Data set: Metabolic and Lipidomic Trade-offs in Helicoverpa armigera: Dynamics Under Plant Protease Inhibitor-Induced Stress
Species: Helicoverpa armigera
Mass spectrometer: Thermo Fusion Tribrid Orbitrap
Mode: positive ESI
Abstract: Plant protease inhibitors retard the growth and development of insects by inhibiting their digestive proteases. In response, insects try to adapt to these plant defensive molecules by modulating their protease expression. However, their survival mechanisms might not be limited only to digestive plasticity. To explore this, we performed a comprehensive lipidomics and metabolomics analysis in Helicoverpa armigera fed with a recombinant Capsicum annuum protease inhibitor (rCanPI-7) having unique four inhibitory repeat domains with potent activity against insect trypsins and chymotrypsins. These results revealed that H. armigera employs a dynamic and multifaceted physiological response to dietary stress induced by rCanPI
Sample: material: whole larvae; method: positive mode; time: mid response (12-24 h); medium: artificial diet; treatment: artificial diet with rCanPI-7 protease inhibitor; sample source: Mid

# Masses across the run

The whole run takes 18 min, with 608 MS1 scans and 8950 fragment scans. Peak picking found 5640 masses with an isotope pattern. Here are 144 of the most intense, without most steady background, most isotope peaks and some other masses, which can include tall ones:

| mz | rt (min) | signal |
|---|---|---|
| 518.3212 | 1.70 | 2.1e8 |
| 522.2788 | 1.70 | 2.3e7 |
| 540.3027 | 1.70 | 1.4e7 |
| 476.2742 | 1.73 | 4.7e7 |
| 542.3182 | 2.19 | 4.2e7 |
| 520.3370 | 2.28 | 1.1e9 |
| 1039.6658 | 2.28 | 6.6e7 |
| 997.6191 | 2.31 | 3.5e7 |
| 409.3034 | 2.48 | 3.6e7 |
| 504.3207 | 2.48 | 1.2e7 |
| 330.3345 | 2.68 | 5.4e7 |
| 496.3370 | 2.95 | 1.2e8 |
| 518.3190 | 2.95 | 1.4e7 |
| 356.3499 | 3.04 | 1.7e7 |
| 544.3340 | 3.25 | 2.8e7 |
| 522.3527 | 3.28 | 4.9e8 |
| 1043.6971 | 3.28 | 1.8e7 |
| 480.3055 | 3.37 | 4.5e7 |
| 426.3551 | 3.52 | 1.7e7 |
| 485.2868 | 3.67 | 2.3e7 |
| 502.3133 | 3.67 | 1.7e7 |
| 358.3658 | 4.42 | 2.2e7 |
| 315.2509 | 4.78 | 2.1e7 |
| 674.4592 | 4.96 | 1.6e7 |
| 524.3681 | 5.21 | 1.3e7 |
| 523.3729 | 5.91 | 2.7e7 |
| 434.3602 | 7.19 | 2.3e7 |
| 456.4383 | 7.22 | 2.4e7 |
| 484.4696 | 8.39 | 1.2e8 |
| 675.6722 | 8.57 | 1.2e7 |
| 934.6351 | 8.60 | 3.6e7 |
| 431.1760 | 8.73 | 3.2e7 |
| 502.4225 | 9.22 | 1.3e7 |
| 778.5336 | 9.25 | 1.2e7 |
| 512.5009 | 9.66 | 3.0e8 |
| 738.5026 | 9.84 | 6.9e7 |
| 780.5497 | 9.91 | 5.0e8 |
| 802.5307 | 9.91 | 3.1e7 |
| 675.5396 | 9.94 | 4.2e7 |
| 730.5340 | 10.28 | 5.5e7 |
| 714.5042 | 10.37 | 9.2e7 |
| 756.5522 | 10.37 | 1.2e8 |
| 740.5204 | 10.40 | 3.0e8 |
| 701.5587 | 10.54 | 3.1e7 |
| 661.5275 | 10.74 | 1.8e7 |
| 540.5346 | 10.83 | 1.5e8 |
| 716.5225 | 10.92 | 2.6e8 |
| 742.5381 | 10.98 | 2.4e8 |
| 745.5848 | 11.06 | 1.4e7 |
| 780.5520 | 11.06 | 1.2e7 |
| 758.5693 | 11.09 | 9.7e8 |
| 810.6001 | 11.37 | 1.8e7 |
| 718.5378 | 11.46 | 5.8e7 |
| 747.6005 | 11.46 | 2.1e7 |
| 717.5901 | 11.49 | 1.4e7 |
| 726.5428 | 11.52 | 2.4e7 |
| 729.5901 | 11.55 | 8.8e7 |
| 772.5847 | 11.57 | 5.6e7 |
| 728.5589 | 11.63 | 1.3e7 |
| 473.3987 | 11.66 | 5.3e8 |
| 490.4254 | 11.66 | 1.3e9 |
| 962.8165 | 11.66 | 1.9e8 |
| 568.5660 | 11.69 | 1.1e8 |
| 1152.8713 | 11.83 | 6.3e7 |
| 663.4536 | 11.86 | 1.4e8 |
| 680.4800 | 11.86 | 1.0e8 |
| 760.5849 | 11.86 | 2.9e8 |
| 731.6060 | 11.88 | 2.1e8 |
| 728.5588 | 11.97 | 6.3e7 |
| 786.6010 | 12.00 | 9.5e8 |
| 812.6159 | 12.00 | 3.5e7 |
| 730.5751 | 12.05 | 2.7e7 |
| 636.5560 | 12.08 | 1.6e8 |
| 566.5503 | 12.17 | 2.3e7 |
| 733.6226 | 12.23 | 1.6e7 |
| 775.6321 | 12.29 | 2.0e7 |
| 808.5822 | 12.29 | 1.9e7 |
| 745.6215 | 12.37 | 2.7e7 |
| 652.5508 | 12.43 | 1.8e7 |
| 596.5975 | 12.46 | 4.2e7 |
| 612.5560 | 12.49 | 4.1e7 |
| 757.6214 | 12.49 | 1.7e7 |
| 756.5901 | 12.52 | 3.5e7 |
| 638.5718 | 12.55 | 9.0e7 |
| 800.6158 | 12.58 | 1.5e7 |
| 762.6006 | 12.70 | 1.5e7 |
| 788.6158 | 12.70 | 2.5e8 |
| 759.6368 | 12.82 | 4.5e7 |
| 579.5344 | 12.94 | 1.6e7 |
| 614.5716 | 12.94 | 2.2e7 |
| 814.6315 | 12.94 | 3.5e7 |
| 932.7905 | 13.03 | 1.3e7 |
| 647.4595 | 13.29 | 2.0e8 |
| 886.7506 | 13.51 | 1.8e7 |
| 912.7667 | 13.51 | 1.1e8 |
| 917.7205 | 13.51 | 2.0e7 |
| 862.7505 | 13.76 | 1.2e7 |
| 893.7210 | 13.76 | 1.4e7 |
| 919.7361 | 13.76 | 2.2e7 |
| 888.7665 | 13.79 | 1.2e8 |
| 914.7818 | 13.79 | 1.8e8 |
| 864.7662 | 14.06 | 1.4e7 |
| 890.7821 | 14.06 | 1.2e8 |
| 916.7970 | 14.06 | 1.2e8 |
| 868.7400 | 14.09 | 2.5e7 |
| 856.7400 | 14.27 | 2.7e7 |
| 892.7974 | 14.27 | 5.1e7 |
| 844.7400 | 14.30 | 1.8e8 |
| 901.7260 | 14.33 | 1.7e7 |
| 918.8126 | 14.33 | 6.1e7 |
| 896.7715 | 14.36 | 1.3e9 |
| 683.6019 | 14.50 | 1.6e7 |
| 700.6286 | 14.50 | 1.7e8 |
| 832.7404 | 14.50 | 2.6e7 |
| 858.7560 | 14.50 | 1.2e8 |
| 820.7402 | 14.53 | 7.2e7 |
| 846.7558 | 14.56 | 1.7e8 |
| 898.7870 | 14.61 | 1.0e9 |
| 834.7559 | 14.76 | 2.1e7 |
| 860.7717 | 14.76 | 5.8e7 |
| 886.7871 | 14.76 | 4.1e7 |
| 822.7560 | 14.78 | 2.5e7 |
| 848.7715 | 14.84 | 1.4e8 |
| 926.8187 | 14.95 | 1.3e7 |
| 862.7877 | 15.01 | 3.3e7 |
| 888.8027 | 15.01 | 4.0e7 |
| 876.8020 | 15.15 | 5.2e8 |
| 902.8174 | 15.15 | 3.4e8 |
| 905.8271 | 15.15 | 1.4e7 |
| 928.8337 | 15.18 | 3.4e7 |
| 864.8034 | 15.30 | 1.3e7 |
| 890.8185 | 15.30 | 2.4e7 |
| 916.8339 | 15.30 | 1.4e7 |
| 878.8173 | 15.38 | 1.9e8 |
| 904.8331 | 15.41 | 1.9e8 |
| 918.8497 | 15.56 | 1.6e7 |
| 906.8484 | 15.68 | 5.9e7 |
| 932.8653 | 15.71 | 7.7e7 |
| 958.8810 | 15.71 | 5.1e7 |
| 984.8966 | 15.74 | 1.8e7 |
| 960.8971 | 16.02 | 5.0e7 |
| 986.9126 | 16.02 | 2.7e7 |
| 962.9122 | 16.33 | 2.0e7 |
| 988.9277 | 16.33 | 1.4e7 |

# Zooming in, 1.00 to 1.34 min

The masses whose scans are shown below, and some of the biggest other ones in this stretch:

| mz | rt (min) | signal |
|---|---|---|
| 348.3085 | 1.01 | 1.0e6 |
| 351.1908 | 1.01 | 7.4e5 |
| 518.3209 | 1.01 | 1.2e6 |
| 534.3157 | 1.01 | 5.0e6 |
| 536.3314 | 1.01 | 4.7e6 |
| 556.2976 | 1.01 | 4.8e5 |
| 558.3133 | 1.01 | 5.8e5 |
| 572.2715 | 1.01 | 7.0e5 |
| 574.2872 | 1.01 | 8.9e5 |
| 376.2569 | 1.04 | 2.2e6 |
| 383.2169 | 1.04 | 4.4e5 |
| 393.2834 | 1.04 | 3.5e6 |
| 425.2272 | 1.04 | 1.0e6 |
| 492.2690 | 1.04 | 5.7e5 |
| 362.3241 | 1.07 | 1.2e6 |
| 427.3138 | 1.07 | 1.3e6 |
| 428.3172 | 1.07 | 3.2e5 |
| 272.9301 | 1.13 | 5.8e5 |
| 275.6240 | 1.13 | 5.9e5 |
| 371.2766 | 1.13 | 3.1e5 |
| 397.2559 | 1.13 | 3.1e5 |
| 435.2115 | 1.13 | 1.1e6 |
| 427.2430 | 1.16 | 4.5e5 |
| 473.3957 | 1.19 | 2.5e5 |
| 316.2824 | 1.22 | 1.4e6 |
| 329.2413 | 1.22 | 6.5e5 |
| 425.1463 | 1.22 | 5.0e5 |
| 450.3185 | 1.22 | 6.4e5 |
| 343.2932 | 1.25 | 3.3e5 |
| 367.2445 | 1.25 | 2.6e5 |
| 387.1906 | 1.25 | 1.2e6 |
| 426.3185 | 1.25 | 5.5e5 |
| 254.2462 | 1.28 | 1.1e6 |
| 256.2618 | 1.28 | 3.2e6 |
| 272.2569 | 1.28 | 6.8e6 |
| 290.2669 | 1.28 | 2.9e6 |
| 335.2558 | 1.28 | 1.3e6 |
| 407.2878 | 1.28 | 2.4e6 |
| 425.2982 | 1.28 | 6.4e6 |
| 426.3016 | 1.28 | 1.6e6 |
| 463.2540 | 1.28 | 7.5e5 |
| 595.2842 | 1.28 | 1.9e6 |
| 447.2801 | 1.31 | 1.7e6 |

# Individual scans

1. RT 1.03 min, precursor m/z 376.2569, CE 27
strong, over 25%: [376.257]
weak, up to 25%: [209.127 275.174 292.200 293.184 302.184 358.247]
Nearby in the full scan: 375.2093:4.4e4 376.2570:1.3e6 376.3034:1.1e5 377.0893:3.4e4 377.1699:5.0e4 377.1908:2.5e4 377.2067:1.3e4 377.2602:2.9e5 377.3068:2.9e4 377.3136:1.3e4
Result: Likely formula C21H33N3O3 ([M+H]+, ion C21H34N3O3+). This scan alone may not settle the call.
Ranked candidates for C21H33N3O3 [M+H]+:
  CC(C)(C)C(=O)Nc1cc(NC(=O)C(C)(C)C)cc(NC(=O)C(C)(C)C)c1 (45%)
  N-[3,5-bis(2-methylbutanoylamino)phenyl]-2-methylbutanamide, CCC(C)C(=O)Nc1cc(NC(=O)C(C)CC)cc(NC(=O)C(C)CC)c1 (8%)
  CC(C)(C)C(=O)Nc1ccc(NC(=O)C(C)(C)C)c(NC(=O)C(C)(C)C)c1 (3%)
  none of these (44%)
Peaks:
  209.127 C11H17N2O2+
  275.174 C16H23N2O2+
  292.200 C16H26N3O2+ (C5H8O lost)
  293.184 C16H25N2O3+ (C5H9N lost)
  302.184 C17H24N3O2+ (C4H10O lost)
  358.247 C21H32N3O2+ (H2O lost)
  376.257 C21H34N3O3+ (precursor)

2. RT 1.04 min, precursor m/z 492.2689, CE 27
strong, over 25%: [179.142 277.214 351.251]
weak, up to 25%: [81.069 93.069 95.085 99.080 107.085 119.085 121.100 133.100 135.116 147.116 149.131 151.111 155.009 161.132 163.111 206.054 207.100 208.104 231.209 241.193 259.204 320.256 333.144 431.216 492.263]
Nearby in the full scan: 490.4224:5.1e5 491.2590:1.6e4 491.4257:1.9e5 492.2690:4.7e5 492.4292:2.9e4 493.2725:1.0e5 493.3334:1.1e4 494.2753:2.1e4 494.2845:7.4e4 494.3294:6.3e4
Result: A weak lead: LPE 18:3;O, C23H42NO8P, [M+H]+.
Peaks:
  93.069 C7H9+
  99.080 C6H11O+
  107.085 C8H11+
  121.100 C9H13+
  133.100 C10H13+
  135.116 C10H15+
  147.116 C11H15+
  149.131 C11H17+
  151.111 C10H15O+
  161.132 C12H17+
  179.142 C12H19O+
  207.100 C12H15O3+
  241.193 C18H25+
  259.204 C18H27O+
  277.214 C18H29O2+
  320.256 C20H34NO2+
  351.251 C21H35O4+
  431.216 C21H36O7P+ (C2H7NO lost)

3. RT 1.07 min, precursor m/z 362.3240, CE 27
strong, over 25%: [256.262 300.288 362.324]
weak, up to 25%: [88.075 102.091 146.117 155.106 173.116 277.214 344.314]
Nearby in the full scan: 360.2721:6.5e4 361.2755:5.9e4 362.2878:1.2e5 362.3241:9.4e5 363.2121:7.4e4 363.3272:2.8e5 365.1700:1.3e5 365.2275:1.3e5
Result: Best ion formula, uncertain: C20H44NO4+.
Peaks:
  256.262 C16H34NO+
  300.288 C18H38NO2+ (C2H6O2 lost)
  344.314 C20H42NO3+ (H2O lost)
  362.324 C20H44NO4+ (precursor)

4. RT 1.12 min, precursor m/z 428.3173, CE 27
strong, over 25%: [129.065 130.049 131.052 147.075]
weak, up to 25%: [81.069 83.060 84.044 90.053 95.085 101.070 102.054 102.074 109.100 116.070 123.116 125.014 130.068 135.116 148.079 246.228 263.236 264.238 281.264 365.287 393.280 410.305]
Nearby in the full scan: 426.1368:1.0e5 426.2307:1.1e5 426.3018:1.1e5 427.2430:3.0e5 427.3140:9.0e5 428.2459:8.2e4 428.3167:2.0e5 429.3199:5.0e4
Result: Best ion formula, uncertain: C23H43N2O5+. The selected precursor is its M+1 isotope peak.

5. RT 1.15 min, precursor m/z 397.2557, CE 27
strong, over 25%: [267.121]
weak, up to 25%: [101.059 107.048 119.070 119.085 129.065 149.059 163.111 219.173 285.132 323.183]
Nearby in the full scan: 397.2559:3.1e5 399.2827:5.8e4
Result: Likely CC(C)(C)c1cc(CCC(=O)OCC(CO)(CO)CO)cc(C(C)(C)C)c1O (C22H36O6, [M+H]+).
Ranked candidates for C22H36O6 [M+H]+:
  CC(C)(C)c1cc(CCC(=O)OCC(CO)(CO)CO)cc(C(C)(C)C)c1O (74%)
  none of these (26%)
Peaks:
  101.059 C5H9O2+
  107.048 C7H7O+ hydroxybenzyl
  119.070 C5H11O3+ (piece *CC(CO)(CO)CO)
  119.085 C9H11+
  149.059 C9H9O2+
  163.111 C11H15O+
  219.173 C15H23O+ (piece *Cc1cc(C(C)(C)C)c(O)c(C(C)(C)C)c1)
  267.121 C14H19O5+
  285.132 C14H21O6+
  323.183 C18H27O5+ (C4H10O lost)

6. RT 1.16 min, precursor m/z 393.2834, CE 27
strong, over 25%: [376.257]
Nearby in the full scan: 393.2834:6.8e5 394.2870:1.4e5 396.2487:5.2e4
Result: Appears at about the same time as scan 1, and together they fit one molecule, C21H33N3O3, as [M+H]+ there and [M+NH4]+ here. That would make the ion C21H37N4O3+.
Peaks:
  376.257 C21H34N3O3+ (NH3 lost)

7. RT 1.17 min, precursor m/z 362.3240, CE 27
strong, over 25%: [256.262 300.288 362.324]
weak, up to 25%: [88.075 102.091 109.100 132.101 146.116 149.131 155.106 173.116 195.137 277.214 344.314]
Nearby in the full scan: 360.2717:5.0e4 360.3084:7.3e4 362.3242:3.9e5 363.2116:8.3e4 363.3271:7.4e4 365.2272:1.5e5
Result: Best ion formula, uncertain: C20H44NO4+.
Peaks:
  155.106 C9H15O2+
  256.262 C16H34NO+
  300.288 C18H38NO2+ (C2H6O2 lost)
  344.314 C20H42NO3+ (H2O lost)
  362.324 C20H44NO4+ (precursor)

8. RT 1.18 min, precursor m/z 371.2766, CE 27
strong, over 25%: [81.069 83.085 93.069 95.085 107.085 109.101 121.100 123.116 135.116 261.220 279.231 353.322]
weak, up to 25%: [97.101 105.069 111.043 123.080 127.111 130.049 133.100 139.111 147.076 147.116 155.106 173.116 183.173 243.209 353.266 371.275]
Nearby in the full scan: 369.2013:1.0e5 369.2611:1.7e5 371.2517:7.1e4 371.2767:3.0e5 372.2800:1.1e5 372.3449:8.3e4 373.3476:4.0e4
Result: Best ion formula, uncertain: C21H39O5+.
Peaks:
  81.069 C6H9+
  83.085 C6H11+
  93.069 C7H9+
  95.085 C7H11+
  97.101 C7H13+
  105.069 C8H9+
  107.085 C8H11+
  109.101 C8H13+
  111.043 C6H7O2+
  121.100 C9H13+
  123.080 C8H11O+
  123.116 C9H15+
  127.111 C8H15O+
  133.100 C10H13+
  135.116 C10H15+
  139.111 C9H15O+
  147.116 C11H15+
  155.106 C9H15O2+
  173.116 C9H17O3+
  183.173 C12H23O+
  243.209 C18H27+
  261.220 C18H29O+
  279.231 C18H31O2+ (C3H8O3 lost)
  353.266 C21H37O4+ (H2O lost)
  371.275 C21H39O5+ (precursor)

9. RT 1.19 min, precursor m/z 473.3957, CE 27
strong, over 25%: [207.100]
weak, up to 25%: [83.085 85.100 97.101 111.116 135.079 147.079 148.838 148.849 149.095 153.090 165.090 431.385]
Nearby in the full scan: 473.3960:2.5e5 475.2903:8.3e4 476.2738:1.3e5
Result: Tentatively alpha-TOCHOPHERYL ACETATE, CC(=O)Oc1c(C)c(C)c2c(c1C)CCC(C)(CCCC(C)CCCC(C)CCCC(C)C)O2 or a related isomer (C31H52O3, [M+H]+). Class: Prenol lipids.
Peaks:
  147.079 C10H11O+
  149.095 C10H13O+
  165.090 C10H13O2+
  207.100 C12H15O3+
  431.385 C29H51O2+ (C2H2O lost)

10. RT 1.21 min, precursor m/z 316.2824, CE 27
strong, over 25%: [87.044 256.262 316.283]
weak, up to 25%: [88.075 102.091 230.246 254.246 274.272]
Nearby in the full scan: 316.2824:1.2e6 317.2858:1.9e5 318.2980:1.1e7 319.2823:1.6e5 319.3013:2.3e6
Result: Tentatively 2-[dodecyl(2-hydroxyethyl)amino]ethyl acetate, CCCCCCCCCCCCN(CCO)CCOC(C)=O or a related isomer (C18H37NO3, [M+H]+).
Peaks:
  87.044 C4H7O2+
  88.075 C4H10NO+
  102.091 C5H12NO+
  230.246 C14H32NO+ (C4H6O2 lost)
  256.262 C16H34NO+ (C2H4O2 lost)
  316.283 C18H38NO3+ (precursor)

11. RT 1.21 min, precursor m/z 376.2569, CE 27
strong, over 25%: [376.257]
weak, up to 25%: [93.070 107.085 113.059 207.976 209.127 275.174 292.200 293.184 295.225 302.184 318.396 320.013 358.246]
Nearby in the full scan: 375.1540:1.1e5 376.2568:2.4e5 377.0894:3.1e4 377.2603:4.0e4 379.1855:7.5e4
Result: Tentatively CC(C)(C)C(=O)Nc1cc(NC(=O)C(C)(C)C)cc(NC(=O)C(C)(C)C)c1 (C21H33N3O3, [M+H]+).
Ranked candidates for C21H33N3O3 [M+H]+:
  CC(C)(C)C(=O)Nc1cc(NC(=O)C(C)(C)C)cc(NC(=O)C(C)(C)C)c1 (54%)
  N-[3,5-bis(2-methylbutanoylamino)phenyl]-2-methylbutanamide, CCC(C)C(=O)Nc1cc(NC(=O)C(C)CC)cc(NC(=O)C(C)CC)c1 (10%)
  CC(C)(C)C(=O)Nc1ccc(NC(=O)C(C)(C)C)c(NC(=O)C(C)(C)C)c1 (3%)
  none of these (33%)
Peaks:
  93.070 C7H9+
  107.085 C8H11+
  113.059 C6H9O2+
  209.127 C11H17N2O2+
  275.174 C16H23N2O2+
  292.200 C16H26N3O2+ (C5H8O lost)
  293.184 C16H25N2O3+ (C5H9N lost)
  295.225 C18H31O3+ (C3H3N3 lost)
  302.184 C17H24N3O2+ (C4H10O lost)
  358.246 C21H32N3O2+ (H2O lost)
  376.257 C21H34N3O3+ (precursor)

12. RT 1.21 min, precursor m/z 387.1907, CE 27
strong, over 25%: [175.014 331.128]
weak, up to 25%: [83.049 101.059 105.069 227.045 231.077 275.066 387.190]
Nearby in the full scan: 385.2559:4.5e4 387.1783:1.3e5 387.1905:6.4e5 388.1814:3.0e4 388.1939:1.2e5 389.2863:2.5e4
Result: Best ion formula, uncertain: C21H27N2O5+.
Peaks:
  83.049 C5H7O+
  101.059 C5H9O2+
  105.069 C8H9+
  231.077 C12H11N2O3+
  275.066 C13H11N2O5+
  331.128 C17H19N2O5+ (C4H8 lost)
  387.190 C21H27N2O5+ (precursor)

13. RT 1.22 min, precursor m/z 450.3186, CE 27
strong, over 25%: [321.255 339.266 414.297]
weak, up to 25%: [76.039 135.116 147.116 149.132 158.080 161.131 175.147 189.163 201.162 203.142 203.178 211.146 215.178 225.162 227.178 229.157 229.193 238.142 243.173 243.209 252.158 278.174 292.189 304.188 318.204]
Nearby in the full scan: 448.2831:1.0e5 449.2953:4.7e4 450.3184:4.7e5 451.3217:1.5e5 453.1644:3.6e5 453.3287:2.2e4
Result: Tentatively glycodeoxycholic acid, CC(CCC(=O)NCC(=O)O)C1CCC2C3CCC4CC(O)CCC4(C)C3CC(O)C12C (C26H43NO5, [M+H]+).
Ranked candidates for C26H43NO5 [M+H]+:
  glycodeoxycholic acid, CC(CCC(=O)NCC(=O)O)C1CCC2C3CCC4CC(O)CCC4(C)C3CC(O)C12C (53%)
  none of these (47%)
Peaks:
  76.039 C2H6NO2+
  135.116 C10H15+
  158.080 C7H12NO3+
  161.131 C12H17+
  201.162 C15H21+
  203.142 C14H19O+
  211.146 C16H19+
  215.178 C16H23+
  229.157 C16H21O+
  229.193 C17H25+
  243.209 C18H27+
  252.158 C14H22NO3+
  321.255 C24H33+
  339.266 C24H35O+
  414.297 C26H40NO3+ (2 H2O lost)

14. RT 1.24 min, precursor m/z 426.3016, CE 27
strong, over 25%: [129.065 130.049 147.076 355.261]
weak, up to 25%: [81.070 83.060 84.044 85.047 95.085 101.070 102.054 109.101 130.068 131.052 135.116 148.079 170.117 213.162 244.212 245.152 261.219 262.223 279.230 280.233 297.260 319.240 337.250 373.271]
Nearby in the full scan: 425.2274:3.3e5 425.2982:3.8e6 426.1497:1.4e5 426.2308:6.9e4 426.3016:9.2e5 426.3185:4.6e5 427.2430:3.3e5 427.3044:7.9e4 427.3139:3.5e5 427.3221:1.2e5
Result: Best ion formula, uncertain: C23H41N2O5+. The selected precursor is its M+1 isotope peak.

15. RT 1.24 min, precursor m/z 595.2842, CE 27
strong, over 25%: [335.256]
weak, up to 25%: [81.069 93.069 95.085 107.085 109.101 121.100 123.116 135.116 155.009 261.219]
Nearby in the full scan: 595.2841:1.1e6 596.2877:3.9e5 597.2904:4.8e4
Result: A weak lead: LPI 18:3, C27H47O12P, [M+H]+. This scan alone may not settle the call.
Peaks:
  81.069 C6H9+
  95.085 C7H11+
  109.101 C8H13+
  121.100 C9H13+
  335.256 C21H35O3+

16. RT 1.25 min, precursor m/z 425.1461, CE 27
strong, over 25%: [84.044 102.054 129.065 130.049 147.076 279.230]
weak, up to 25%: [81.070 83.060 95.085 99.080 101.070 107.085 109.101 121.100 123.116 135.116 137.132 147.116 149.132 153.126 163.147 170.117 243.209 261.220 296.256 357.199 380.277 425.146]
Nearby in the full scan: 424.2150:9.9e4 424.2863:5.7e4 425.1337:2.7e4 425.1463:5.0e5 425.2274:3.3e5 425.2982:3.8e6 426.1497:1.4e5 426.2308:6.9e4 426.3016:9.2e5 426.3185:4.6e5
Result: Best ion formula, uncertain: C21H26KN2O5+. Another ion of the same compound would help confirm this. The spectrum may be mixed.
Peaks:
  81.070 C6H9+
  83.060 C4H7N2+
  84.044 C4H6NO+
  95.085 C7H11+
  99.080 C6H11O+
  101.070 C4H9N2O+
  102.054 C4H8NO2+
  107.085 C8H11+
  109.101 C8H13+
  121.100 C9H13+
  123.116 C9H15+
  129.065 C5H9N2O2+
  130.049 C5H8NO3+
  135.116 C10H15+
  137.132 C10H17+
  147.076 C5H11N2O3+
  147.116 C11H15+
  149.132 C11H17+
  153.126 C10H17O+
  163.147 C12H19+
  170.117 C9H16NO2+
  425.146 C21H26KN2O5+ (precursor)

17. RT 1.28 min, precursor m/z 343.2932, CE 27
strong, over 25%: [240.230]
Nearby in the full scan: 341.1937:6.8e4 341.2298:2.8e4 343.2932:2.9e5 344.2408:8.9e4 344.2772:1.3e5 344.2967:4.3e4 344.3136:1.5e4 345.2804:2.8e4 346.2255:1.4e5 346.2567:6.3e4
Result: Composition C19H39N2O3+; not identified further.
Peaks:
  240.230 C15H30NO+

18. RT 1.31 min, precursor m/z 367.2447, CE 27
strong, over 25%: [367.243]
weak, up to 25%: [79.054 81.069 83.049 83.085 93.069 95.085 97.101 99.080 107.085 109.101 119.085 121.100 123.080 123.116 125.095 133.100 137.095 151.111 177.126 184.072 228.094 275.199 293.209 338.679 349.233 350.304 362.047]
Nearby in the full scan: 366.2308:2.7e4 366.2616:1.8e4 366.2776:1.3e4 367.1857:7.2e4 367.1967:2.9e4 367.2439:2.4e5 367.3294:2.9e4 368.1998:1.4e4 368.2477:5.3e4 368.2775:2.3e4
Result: Best ion formula, uncertain: C21H35O5+. This scan alone may not settle the call.
Peaks:
  79.054 C6H7+
  81.069 C6H9+
  83.049 C5H7O+
  83.085 C6H11+
  93.069 C7H9+
  95.085 C7H11+
  97.101 C7H13+
  99.080 C6H11O+
  107.085 C8H11+
  109.101 C8H13+
  119.085 C9H11+
  121.100 C9H13+
  123.080 C8H11O+
  123.116 C9H15+
  125.095 C8H13O+
  133.100 C10H13+
  137.095 C9H13O+
  151.111 C10H15O+
  177.126 C12H17O+
  275.199 C18H27O2+ (C3H8O3 lost)
  293.209 C18H29O3+ (C3H6O2 lost)
  349.233 C21H33O4+ (H2O lost)
  367.243 C21H35O5+ (precursor)

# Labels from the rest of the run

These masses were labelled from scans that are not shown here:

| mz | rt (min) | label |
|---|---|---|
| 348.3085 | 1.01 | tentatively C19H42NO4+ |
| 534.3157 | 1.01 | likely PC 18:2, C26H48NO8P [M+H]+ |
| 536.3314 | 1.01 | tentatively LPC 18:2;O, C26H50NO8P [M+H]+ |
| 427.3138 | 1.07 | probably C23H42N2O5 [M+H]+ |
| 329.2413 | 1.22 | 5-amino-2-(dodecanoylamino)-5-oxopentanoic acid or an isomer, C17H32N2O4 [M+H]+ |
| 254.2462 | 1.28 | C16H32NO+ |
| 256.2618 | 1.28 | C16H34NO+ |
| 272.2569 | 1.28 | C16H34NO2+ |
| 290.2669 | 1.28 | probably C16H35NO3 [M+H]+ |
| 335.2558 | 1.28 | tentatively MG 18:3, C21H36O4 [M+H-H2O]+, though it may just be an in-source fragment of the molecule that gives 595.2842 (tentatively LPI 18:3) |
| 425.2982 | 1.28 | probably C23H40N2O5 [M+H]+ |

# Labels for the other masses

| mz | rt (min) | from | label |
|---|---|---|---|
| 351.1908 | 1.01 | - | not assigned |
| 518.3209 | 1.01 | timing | probably [M+H-H2O]+ of the molecule that gives 536.3314 (tentatively LPC 18:2;O) |
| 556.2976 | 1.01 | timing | probably [M+Na]+ of the molecule that gives 534.3157 (likely PC 18:2) |
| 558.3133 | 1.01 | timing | probably [M+Na]+ of the molecule that gives 536.3314 (tentatively LPC 18:2;O) |
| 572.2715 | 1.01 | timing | probably [M+K]+ of the molecule that gives 534.3157 (likely PC 18:2) |
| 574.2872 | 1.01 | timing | probably [M+K]+ of the molecule that gives 536.3314 (tentatively LPC 18:2;O) |
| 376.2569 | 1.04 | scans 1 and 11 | tentatively CC(C)(C)C(=O)Nc1cc(NC(=O)C(C)(C)C)cc(NC(=O)C(C)(C)C)c1, C21H33N3O3 [M+H]+, usually a lab contaminant |
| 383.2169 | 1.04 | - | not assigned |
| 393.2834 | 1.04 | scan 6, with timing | probably [M+NH4]+ of the molecule that gives 376.2569 (C21H33N3O3), usually a lab contaminant |
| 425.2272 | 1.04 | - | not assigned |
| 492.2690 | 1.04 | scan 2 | tentatively LPE 18:3;O, C23H42NO8P [M+H]+ |
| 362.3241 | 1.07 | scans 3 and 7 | tentatively C20H44NO4+ |
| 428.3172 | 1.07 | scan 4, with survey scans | probably an isotope peak of 427.3138 |
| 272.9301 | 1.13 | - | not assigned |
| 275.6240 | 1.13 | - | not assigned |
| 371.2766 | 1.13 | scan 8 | tentatively C21H39O5+ |
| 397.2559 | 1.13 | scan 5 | likely CC(C)(C)c1cc(CCC(=O)OCC(CO)(CO)CO)cc(C(C)(C)C)c1O, C22H36O6 [M+H]+, usually a lab contaminant |
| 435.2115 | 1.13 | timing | probably [M+K]+ of the molecule that gives 397.2559 (C22H36O6), usually a lab contaminant |
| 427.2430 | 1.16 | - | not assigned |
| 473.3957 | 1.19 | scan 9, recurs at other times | tentatively alpha-TOCHOPHERYL ACETATE or an isomer, C31H52O3 [M+H]+ (perhaps background, or a peak's tail) |
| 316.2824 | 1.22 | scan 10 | tentatively 2-[dodecyl(2-hydroxyethyl)amino]ethyl acetate or an isomer, C18H37NO3 [M+H]+, usually a lab contaminant |
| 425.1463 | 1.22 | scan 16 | tentatively C21H26KN2O5+ (the spectrum may be mixed) |
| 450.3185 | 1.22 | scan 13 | tentatively glycodeoxycholic acid, C26H43NO5 [M+H]+ |
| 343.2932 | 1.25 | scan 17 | C19H39N2O3+ |
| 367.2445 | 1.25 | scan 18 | tentatively C21H35O5+ |
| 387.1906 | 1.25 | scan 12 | tentatively C21H27N2O5+ |
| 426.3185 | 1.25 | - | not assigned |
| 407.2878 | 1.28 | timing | probably [M+H-H2O]+ of the molecule that gives 425.2982 (C23H40N2O5) |
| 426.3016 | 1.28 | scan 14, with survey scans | probably an isotope peak of 425.2982 |
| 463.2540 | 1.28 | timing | probably [M+K]+ of the molecule that gives 425.2982 (C23H40N2O5) |
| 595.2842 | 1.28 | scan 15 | tentatively LPI 18:3, C27H47O12P [M+H]+ |
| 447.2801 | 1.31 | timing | probably [M+Na]+ of the molecule that gives 425.2982 (C23H40N2O5) |

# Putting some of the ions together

- At 1.01 min, 3 masses probably come from one molecule, likely PC 18:2 (C26H48NO8P): 534.3157 [M+H]+, 556.2976 [M+Na]+ and 572.2715 [M+K]+.
- At 1.01 min, 4 masses probably come from one molecule, tentatively LPC 18:2;O (C26H50NO8P): 536.3314 [M+H]+, 558.3133 [M+Na]+, 574.2872 [M+K]+ and 518.3209 [M+H-H2O]+.
- At 1.04 min, 2 masses probably come from one molecule, tentatively CC(C)(C)C(=O)Nc1cc(NC(=O)C(C)(C)C)cc(NC(=O)C(C)(C)C)c1 (C21H33N3O3), usually a lab contaminant: 376.2569 [M+H]+ and 393.2834 [M+NH4]+.
- At 1.13 min, 2 masses probably come from one molecule, likely CC(C)(C)c1cc(CCC(=O)OCC(CO)(CO)CO)cc(C(C)(C)C)c1O (C22H36O6), usually a lab contaminant: 397.2559 [M+H]+ and 435.2115 [M+K]+.
- At 1.28 min, 4 masses probably come from one molecule, C23H40N2O5: 425.2982 [M+H]+, 447.2801 [M+Na]+, 463.2540 [M+K]+ and 407.2878 [M+H-H2O]+.